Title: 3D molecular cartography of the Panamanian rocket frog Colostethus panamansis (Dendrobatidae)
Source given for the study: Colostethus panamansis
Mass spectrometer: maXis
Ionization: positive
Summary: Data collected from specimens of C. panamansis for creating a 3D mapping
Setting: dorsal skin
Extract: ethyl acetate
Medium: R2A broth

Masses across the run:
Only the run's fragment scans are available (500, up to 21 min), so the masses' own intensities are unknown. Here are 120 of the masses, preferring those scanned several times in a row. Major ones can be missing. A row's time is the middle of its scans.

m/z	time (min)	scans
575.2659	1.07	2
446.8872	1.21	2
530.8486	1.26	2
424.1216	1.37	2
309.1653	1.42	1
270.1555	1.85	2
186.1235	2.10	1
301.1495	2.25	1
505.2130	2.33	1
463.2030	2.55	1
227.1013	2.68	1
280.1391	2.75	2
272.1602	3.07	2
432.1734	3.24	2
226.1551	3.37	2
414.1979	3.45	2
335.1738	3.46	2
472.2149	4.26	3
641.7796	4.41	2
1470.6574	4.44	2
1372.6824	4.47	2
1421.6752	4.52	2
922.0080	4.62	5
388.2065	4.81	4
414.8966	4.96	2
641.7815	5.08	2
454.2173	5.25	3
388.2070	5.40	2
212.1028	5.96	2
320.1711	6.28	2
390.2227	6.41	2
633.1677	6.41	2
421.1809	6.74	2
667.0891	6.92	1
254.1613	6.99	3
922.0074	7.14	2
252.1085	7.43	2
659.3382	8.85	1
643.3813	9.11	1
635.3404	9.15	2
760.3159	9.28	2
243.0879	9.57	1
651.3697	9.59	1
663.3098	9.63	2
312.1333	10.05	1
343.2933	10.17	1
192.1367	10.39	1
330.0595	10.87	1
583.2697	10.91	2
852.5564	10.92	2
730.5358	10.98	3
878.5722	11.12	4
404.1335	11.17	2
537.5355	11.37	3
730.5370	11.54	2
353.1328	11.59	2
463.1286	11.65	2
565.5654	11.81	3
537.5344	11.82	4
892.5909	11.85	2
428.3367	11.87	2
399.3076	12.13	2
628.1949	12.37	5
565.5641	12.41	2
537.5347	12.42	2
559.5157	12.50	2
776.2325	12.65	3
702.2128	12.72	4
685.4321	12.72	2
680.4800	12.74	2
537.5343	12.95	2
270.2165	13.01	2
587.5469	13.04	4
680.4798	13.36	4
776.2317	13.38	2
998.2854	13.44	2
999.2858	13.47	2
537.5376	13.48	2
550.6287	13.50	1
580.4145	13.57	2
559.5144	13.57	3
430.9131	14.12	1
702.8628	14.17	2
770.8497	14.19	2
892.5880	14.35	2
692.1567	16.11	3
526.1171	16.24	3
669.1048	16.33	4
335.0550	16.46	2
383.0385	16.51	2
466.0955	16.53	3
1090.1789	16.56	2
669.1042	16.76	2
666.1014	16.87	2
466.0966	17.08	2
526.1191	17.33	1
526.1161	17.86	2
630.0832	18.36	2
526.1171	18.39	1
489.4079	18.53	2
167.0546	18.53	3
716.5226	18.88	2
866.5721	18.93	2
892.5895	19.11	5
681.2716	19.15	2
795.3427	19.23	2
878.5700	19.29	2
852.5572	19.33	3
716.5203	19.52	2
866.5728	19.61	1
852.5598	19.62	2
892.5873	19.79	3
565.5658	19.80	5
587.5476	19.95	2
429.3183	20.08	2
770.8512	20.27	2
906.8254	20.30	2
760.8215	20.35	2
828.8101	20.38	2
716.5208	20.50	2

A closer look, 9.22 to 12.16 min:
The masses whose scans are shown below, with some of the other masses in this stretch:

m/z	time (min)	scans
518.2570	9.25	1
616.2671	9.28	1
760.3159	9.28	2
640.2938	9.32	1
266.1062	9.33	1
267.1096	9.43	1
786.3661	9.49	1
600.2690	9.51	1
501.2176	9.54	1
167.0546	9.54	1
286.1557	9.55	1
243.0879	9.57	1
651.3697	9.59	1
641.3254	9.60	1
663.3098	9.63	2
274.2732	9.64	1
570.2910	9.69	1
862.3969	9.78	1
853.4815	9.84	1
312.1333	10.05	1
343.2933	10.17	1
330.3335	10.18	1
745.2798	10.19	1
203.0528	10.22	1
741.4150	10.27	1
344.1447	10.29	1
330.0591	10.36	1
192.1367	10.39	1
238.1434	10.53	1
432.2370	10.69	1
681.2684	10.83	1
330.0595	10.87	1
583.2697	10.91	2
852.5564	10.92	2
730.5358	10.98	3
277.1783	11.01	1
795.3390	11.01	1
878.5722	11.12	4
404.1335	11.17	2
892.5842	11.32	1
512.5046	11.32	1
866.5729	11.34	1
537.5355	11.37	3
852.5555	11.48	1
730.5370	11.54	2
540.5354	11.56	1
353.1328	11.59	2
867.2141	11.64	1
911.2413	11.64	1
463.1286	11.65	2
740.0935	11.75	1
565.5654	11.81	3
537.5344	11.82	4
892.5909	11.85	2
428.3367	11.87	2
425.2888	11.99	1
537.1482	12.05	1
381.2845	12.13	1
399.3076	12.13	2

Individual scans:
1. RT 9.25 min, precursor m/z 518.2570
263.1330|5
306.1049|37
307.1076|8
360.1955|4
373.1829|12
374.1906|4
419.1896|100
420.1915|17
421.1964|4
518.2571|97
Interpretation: Ion C23H37N5NaO7+, likely [M+Na]+ of C23H37N5O7; structure open. Estimated probability 0.83.

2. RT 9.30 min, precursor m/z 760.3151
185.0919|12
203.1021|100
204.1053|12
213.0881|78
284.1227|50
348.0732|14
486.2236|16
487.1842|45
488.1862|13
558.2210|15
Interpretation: Ion C34H46N7O13+, likely [M+H]+ of C34H45N7O13; structure open. Estimated probability 0.81.
Possible structures for C34H45N7O13 [M+H]+ (probability): CC(NC(=O)C(CC(=O)O)NC(=O)C1CCCN1C(=O)C(Cc1ccc(O)cc1)NC(=O)C1CCC(=O)N1)C(=O)N1CCCC1C(=O)NC(CO)C(=O)O (in silico) (0.17); other (0.83)
Assigned peaks: 185.0919: C8H13N2O3+

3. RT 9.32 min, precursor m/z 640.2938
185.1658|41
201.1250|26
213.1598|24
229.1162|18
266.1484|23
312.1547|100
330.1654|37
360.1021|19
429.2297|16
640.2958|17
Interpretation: Ion C25H47N5O12P+, likely [M+H]+ of C25H46N5O12P; structure open. Estimated probability 0.91.
Assigned peaks: 185.1658: C10H21N2O+; 213.1598: C11H21N2O2+; 640.2958: C25H47N5O12P+ precursor

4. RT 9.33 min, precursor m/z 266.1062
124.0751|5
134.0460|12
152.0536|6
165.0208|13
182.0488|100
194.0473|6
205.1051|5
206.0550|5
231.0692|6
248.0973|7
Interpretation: [M+H]+ of C11H15N5OS; best candidate, uncertain: CSc1nc(NCC=C(C)CO)c2[nH]cnc2n1. Estimated probability 0.70.
Possible structures for C11H15N5OS [M+H]+ (probability): CSc1nc(NCC=C(C)CO)c2[nH]cnc2n1 (0.70); other (0.30)
Assigned peaks: 124.0751: C7H10NO+; 134.0460: C5H4N5+; 152.0536: C8H10NS+; 182.0488: C6H8N5S+ (C5H8O lost); 194.0473: C7H8N5S+ (C4H8O lost); 231.0692: C11H11N4S+ (H2O + NH3 lost); 248.0973: C11H14N5S+ (H2O lost)

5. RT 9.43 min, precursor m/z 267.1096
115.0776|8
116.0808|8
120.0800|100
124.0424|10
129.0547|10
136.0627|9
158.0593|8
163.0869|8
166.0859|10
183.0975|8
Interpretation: Tentative formulas, best first: C11H15N4O4+, score 0.39. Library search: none.

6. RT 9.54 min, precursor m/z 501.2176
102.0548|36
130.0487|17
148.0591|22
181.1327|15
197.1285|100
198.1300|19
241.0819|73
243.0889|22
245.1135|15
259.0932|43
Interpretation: Ion C21H33N4O10+, likely [M+H]+ of C21H32N4O10; structure open. A better scan would help confirm this. Estimated probability 0.80.
Possible structures for C21H32N4O10 [M+H]+ (probability): CC(C)CC(NC(=O)C1CCC(=O)N1)C(=O)NC(CCC(=O)O)C(=O)NC(CCC(=O)O)C(=O)O (in silico) (0.06); CCC(C)C(NC(=O)C1CCC(=O)N1)C(=O)NC(CCC(=O)O)C(=O)NC(CCC(=O)O)C(=O)O (in silico) (0.05); other (0.89)
Assigned peaks: 102.0548: C4H8NO2+; 181.1327: C10H17N2O+; 197.1285: C10H17N2O2+; 241.0819: C10H13N2O5+; 245.1135: C10H17N2O5+; 259.0932: C10H15N2O6+

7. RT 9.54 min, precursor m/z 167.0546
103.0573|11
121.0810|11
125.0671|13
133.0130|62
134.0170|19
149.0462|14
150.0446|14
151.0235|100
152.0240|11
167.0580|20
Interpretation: Ion C5H11O6+, likely [M+H]+ of C5H10O6; structure open. A better scan would help confirm this. Estimated probability 0.75.
Assigned peaks: 133.0130: C4H5O5+; 149.0462: C5H9O5+ (H2O lost); 151.0235: C4H7O6+ (CH4 lost)

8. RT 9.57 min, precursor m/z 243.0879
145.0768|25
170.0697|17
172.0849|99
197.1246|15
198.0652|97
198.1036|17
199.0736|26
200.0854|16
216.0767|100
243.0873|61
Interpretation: Likely lumichrome, Cc1cc2nc3[nH]c(=O)[nH]c(=O)c3nc2cc1C (C12H10N4O2, [M+H]+). Estimated probability 0.89.
Possible structures for C12H10N4O2 [M+H]+ (probability): lumichrome, Cc1cc2nc3[nH]c(=O)[nH]c(=O)c3nc2cc1C (0.89); other (0.11)
Assigned peaks: 145.0768: C9H9N2+ (C3H2N2O2 lost); 170.0697: C10H8N3+ (C2H3NO2 lost); 198.0652: C11H8N3O+ (CH3NO lost); 216.0767: C11H10N3O2+ (HCN lost); 243.0873: C12H11N4O2+ precursor

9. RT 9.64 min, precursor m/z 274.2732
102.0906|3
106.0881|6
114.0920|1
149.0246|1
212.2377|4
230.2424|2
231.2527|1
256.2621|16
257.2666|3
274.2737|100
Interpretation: Tentatively Lauryldiethanolamine, CCCCCCCCCCCCN(CCO)CCO or a related isomer (C16H35NO2, [M+H]+). Estimated probability 0.65.
Possible structures (probability): Lauryldiethanolamine, CCCCCCCCCCCCN(CCO)CCO as [M+H]+ (0.49); Palmitic acid, CCCCCCCCCCCCCCCC(=O)O as [M+NH4]+ (0.03); other (0.48)
Assigned peaks: 102.0906: C5H12NO+; 106.0881: C4H12NO2+; 114.0920: C6H12NO+; 212.2377: C14H30N+ (C2H6O2 lost); 256.2621: C16H34NO+ (H2O lost); 274.2737: C16H36NO2+ precursor

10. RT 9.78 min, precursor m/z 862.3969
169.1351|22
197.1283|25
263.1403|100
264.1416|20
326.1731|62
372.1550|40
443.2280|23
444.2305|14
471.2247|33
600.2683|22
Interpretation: Ion C43H56N7O12+, likely [M+H]+ of C43H55N7O12; structure open. Estimated probability 0.79.
Assigned peaks: 169.1351: C9H17N2O+; 197.1283: C10H17N2O2+

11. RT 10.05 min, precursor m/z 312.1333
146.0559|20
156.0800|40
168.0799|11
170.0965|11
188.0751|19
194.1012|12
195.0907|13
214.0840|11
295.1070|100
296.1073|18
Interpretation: Ion formula C17H18N3O3+; adduct and structure open. A better scan would help confirm this. Estimated probability 0.94.
Assigned peaks: 146.0559: C4H8N3O3+; 156.0800: C11H10N+; 168.0799: C12H10N+; 170.0965: C12H12N+; 195.0907: C13H11N2+; 214.0840: C13H12NO2+ (C4H6N2O lost); 295.1070: C17H15N2O3+ (NH3 lost)

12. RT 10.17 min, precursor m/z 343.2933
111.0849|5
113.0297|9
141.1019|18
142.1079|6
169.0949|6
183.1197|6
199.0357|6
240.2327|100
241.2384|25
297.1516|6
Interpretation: Ion formula probably C19H39N2O3+. Estimated probability 0.79.
Assigned peaks: 141.1019: C7H13N2O+; 240.2327: C15H30NO+

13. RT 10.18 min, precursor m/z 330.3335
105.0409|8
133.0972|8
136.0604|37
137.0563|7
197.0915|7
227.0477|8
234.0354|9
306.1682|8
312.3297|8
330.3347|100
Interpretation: Ion formula probably C20H44NO2+. A better scan would help confirm this.

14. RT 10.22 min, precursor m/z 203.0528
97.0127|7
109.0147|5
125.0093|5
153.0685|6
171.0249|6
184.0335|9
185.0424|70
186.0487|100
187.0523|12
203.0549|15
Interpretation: [M+H]+ of C12H10OS; best candidate, uncertain: Diphenylsulfoxide, [O-][S+](c1ccccc1)c1ccccc1. Estimated probability 0.68. Likely class: Benzene and substituted derivatives.
Possible structures for C12H10OS [M+H]+ (probability): Diphenylsulfoxide, [O-][S+](c1ccccc1)c1ccccc1 (0.68); other (0.32)
Assigned peaks: 153.0685: C12H9+ (H2OS lost); 171.0249: C11H7S+ (CH4O lost); 185.0424: C12H9S+ (H2O lost); 203.0549: C12H11OS+ precursor

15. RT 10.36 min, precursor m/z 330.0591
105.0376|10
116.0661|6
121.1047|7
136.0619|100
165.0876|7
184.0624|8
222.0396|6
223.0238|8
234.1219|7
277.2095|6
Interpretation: Ion formula probably C10H13N5O6P+. Estimated probability 0.69.
Assigned peaks: 223.0238: C4H8N4O5P+

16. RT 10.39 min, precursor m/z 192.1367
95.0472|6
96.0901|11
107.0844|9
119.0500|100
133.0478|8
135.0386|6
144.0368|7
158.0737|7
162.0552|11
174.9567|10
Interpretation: Ion formula probably C12H18NO+. Estimated probability 0.79.
Assigned peaks: 107.0844: C8H11+ (C4H7NO lost); 119.0500: C8H7O+ (C4H11N lost)

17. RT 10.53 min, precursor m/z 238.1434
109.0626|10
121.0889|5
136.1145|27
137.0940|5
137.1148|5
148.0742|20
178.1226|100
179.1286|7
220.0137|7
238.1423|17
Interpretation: Ion C13H20NO3+, likely [M+H]+ of C13H19NO3; structure open. A better scan would help confirm this. Estimated probability 0.81.
Assigned peaks: 148.0742: C9H10NO+ (C4H10O2 lost); 178.1226: C11H16NO+ (C2H4O2 lost); 238.1423: C13H20NO3+ precursor

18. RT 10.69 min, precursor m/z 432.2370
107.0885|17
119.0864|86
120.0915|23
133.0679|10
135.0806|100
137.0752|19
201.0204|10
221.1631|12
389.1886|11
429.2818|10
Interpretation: Ion formula probably C24H34NO6+. A better scan would help confirm this. Estimated probability 0.82.
Assigned peaks: 119.0864: C9H11+; 135.0806: C9H11O+

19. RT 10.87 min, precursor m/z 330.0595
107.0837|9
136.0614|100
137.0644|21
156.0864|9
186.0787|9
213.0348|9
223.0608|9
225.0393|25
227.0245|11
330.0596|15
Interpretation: Ion formula probably C10H13N5O6P+. Estimated probability 0.69.
Assigned peaks: 156.0864: C5H10N5O+; 225.0393: C4H10N4O5P+; 330.0596: C10H13N5O6P+ precursor

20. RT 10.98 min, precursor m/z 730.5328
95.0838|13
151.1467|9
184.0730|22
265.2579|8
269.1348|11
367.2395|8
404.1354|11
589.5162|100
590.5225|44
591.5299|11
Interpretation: Ion formula probably C40H77NO8P+. Estimated probability 0.87.
Assigned peaks: 95.0838: C7H11+; 151.1467: C11H19+; 184.0730: C5H15NO4P+; 269.1348: C21H17+; 589.5162: C38H69O4+

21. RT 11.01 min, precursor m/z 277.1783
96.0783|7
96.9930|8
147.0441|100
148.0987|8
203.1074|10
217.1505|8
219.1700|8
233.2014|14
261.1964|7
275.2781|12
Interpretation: Ion formula probably C17H25O3+. A better scan would help confirm this. Estimated probability 0.67.
Possible structures for C17H24O3 [M+H]+ (probability): 3,5-Di-tert-butyl-4-hydroxycinnamic acid, (E)-, CC(C)(C)c1cc(C=CC(=O)O)cc(C(C)(C)C)c1O (0.30); butyl 3-(4-butoxyphenyl)prop-2-enoate, CCCCOC(=O)C=Cc1ccc(OCCCC)cc1 (0.04); other (0.66)
Assigned peaks: 96.9930: C4HO3+; 147.0441: C9H7O2+; 203.1074: C13H15O2+ (C4H10O lost)

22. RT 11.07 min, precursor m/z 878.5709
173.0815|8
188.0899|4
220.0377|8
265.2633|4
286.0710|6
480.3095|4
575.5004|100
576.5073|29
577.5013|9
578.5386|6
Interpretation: Ion C45H85NO13P+, likely [M+H]+ of C45H84NO13P; structure open. Estimated probability 0.92. Likely class: Glycerophospholipids.
Assigned peaks: 173.0815: C8H13O4+; 188.0899: C8H14NO4+; 576.5073: C33H71NO4P+

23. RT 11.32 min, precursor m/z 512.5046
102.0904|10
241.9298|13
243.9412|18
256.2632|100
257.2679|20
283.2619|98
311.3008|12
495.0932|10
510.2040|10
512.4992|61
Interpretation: Ion formula probably C32H66NO3+. Estimated probability 0.83.
Assigned peaks: 102.0904: C5H12NO+; 256.2632: C16H34NO+; 283.2619: C18H35O2+; 512.4992: C32H66NO3+ precursor

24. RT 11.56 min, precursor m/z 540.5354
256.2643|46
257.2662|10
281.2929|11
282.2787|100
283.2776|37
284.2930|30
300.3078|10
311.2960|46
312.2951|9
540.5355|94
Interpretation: Ion formula C34H70NO3+; adduct and structure open. A better scan would help confirm this. Estimated probability 0.97.
Assigned peaks: 256.2643: C16H34NO+; 282.2787: C18H36NO+; 284.2930: C18H38NO+; 311.2960: C20H39O2+; 540.5355: C34H70NO3+ precursor

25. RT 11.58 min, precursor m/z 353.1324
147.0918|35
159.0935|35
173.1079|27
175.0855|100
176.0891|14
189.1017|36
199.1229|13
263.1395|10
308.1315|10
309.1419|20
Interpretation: [M+H]+ of C16H20N2O7; best candidate, uncertain: Cc1cc2nc(C(=O)O)c(=O)n(CC(O)C(O)C(O)CO)c2cc1C. Estimated probability 0.61.
Possible structures for C16H20N2O7 [M+H]+ (probability): Cc1cc2nc(C(=O)O)c(=O)n(CC(O)C(O)C(O)CO)c2cc1C (0.61); other (0.39)
Assigned peaks: 147.0918: C9H11N2+; 159.0935: C10H11N2+; 173.1079: C11H13N2+; 175.0855: C10H11N2O+; 189.1017: C11H13N2O+; 199.1229: C13H15N2+; 263.1395: C14H19N2O3+ (C2H2O4 lost); 309.1419: C15H21N2O5+ (CO2 lost)

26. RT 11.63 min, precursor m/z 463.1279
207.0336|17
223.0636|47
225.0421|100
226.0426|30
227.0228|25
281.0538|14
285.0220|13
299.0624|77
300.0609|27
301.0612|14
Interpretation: No formula scored well. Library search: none.

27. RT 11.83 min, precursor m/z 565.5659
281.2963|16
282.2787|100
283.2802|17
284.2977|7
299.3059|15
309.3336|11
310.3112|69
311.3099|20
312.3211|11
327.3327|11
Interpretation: Tentatively N-[2-(hexadecanoylamino)ethyl]octadecanamide, CCCCCCCCCCCCCCCCCC(=O)NCCNC(=O)CCCCCCCCCCCCCCC or a related isomer (C36H72N2O2, [M+H]+). A better scan would help confirm this. Estimated probability 0.69.
Assigned peaks: 281.2963: C18H37N2+; 282.2787: C18H36NO+; 284.2977: C18H38NO+; 299.3059: C18H39N2O+; 310.3112: C20H40NO+

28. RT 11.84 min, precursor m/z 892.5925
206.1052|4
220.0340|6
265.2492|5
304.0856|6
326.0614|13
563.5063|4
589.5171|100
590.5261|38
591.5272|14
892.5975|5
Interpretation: Ion formula probably C46H87NO13P+. Estimated probability 0.75.
Assigned peaks: 563.5063: C36H67O4+; 590.5261: C34H73NO4P+; 892.5975: C46H87NO13P+ precursor

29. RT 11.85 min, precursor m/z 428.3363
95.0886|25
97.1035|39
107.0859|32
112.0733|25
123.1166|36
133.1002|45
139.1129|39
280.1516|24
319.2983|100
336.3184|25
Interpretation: Ion formula probably C24H46NO5+. Much of the strong signal is not assigned to this ion.

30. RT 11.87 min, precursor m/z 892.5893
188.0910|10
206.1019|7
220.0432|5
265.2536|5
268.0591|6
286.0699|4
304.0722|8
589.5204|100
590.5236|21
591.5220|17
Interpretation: Ion formula probably C46H87NO13P+. Estimated probability 0.69.
Assigned peaks: 188.0910: C8H14NO4+; 206.1019: C8H16NO5+; 265.2536: C18H33O+; 589.5204: C38H69O4+

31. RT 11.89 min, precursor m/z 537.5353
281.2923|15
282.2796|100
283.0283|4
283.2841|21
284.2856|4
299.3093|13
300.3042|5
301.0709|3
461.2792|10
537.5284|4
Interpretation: Tentatively N-[2-(hexadecanoylamino)ethyl]hexadecanamide, CCCCCCCCCCCCCCCC(=O)NCCNC(=O)CCCCCCCCCCCCCCC or a related isomer (C34H68N2O2, [M+H]+). Estimated probability 0.63.
Assigned peaks: 281.2923: C18H37N2+; 282.2796: C18H36NO+

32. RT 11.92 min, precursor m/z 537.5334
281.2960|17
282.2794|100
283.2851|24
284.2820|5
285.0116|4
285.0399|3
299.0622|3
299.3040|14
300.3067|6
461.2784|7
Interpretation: Tentatively N-[2-(hexadecanoylamino)ethyl]hexadecanamide, CCCCCCCCCCCCCCCC(=O)NCCNC(=O)CCCCCCCCCCCCCCC or a related isomer (C34H68N2O2, [M+H]+). Estimated probability 0.64.
Assigned peaks: 281.2960: C18H37N2+; 282.2794: C18H36NO+; 299.3040: C18H39N2O+

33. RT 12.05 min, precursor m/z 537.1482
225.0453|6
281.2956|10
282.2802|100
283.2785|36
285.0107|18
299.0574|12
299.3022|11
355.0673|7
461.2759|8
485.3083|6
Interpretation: Likely siloxane background ion. A better scan would help confirm this. Estimated probability 0.92.

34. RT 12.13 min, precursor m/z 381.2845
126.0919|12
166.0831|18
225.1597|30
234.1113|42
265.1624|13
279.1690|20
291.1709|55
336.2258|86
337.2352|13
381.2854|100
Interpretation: Ion C20H37N4O3+, likely [M+H]+ of C20H36N4O3; structure open. Estimated probability 0.78.
Assigned peaks: 126.0919: C7H12NO+; 225.1597: C12H21N2O2+; 279.1690: C15H23N2O3+; 336.2258: C18H30N3O3+ (C2H7N lost); 381.2854: C20H37N4O3+ precursor

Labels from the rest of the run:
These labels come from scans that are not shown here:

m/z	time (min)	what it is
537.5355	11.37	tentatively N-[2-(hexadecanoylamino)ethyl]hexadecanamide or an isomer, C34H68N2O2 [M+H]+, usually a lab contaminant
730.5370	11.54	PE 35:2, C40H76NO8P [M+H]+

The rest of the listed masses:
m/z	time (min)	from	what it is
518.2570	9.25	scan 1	probably C23H37N5O7 [M+Na]+
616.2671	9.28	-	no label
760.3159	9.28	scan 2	probably C34H45N7O13 [M+H]+
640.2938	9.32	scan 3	probably C25H46N5O12P [M+H]+
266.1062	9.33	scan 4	tentatively CSc1nc(NCC=C(C)CO)c2[nH]cnc2n1, C11H15N5OS [M+H]+
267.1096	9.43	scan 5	no label
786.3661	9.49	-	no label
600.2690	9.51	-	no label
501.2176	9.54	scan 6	probably C21H32N4O10 [M+H]+
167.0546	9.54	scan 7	probably C5H10O6 [M+H]+
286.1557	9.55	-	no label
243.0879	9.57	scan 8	likely lumichrome, C12H10N4O2 [M+H]+
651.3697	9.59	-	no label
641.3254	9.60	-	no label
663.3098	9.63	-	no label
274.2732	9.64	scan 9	tentatively Lauryldiethanolamine or an isomer, C16H35NO2 [M+H]+, usually a lab contaminant
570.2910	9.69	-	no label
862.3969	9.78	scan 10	probably C43H55N7O12 [M+H]+
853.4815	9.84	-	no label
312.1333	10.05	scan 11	probably C17H18N3O3+
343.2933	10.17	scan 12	tentatively C19H39N2O3+
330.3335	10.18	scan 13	tentatively C20H44NO2+
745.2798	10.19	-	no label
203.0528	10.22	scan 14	tentatively Diphenylsulfoxide, C12H10OS [M+H]+, usually a lab contaminant
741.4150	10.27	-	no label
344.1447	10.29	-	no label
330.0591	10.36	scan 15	tentatively C10H13N5O6P+
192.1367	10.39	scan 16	tentatively C12H18NO+
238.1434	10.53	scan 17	probably C13H19NO3 [M+H]+
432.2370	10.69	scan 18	tentatively C24H34NO6+
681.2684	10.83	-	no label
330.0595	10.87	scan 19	tentatively C10H13N5O6P+
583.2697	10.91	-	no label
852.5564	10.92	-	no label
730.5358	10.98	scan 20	tentatively C40H77NO8P+
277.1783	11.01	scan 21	tentatively C17H25O3+
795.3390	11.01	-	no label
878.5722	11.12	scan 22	probably C45H84NO13P [M+H]+
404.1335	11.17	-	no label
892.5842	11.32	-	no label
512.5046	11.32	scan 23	tentatively C32H66NO3+
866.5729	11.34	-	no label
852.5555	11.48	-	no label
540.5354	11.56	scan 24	probably C34H70NO3+
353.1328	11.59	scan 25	tentatively Cc1cc2nc(C(=O)O)c(=O)n(CC(O)C(O)C(O)CO)c2cc1C, C16H20N2O7 [M+H]+
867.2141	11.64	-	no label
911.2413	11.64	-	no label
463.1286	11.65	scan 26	no label
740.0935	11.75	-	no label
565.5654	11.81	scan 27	tentatively N-[2-(hexadecanoylamino)ethyl]octadecanamide or an isomer, C36H72N2O2 [M+H]+, usually a lab contaminant
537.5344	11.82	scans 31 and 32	tentatively N-[2-(hexadecanoylamino)ethyl]hexadecanamide or an isomer, C34H68N2O2 [M+H]+, usually a lab contaminant
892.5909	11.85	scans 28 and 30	tentatively C46H87NO13P+
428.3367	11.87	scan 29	tentatively C24H46NO5+ (the spectrum may be mixed)
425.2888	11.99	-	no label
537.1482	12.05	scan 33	probably a siloxane background ion
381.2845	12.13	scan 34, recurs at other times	probably C20H36N4O3 [M+H]+ (perhaps background, or a peak's tail)
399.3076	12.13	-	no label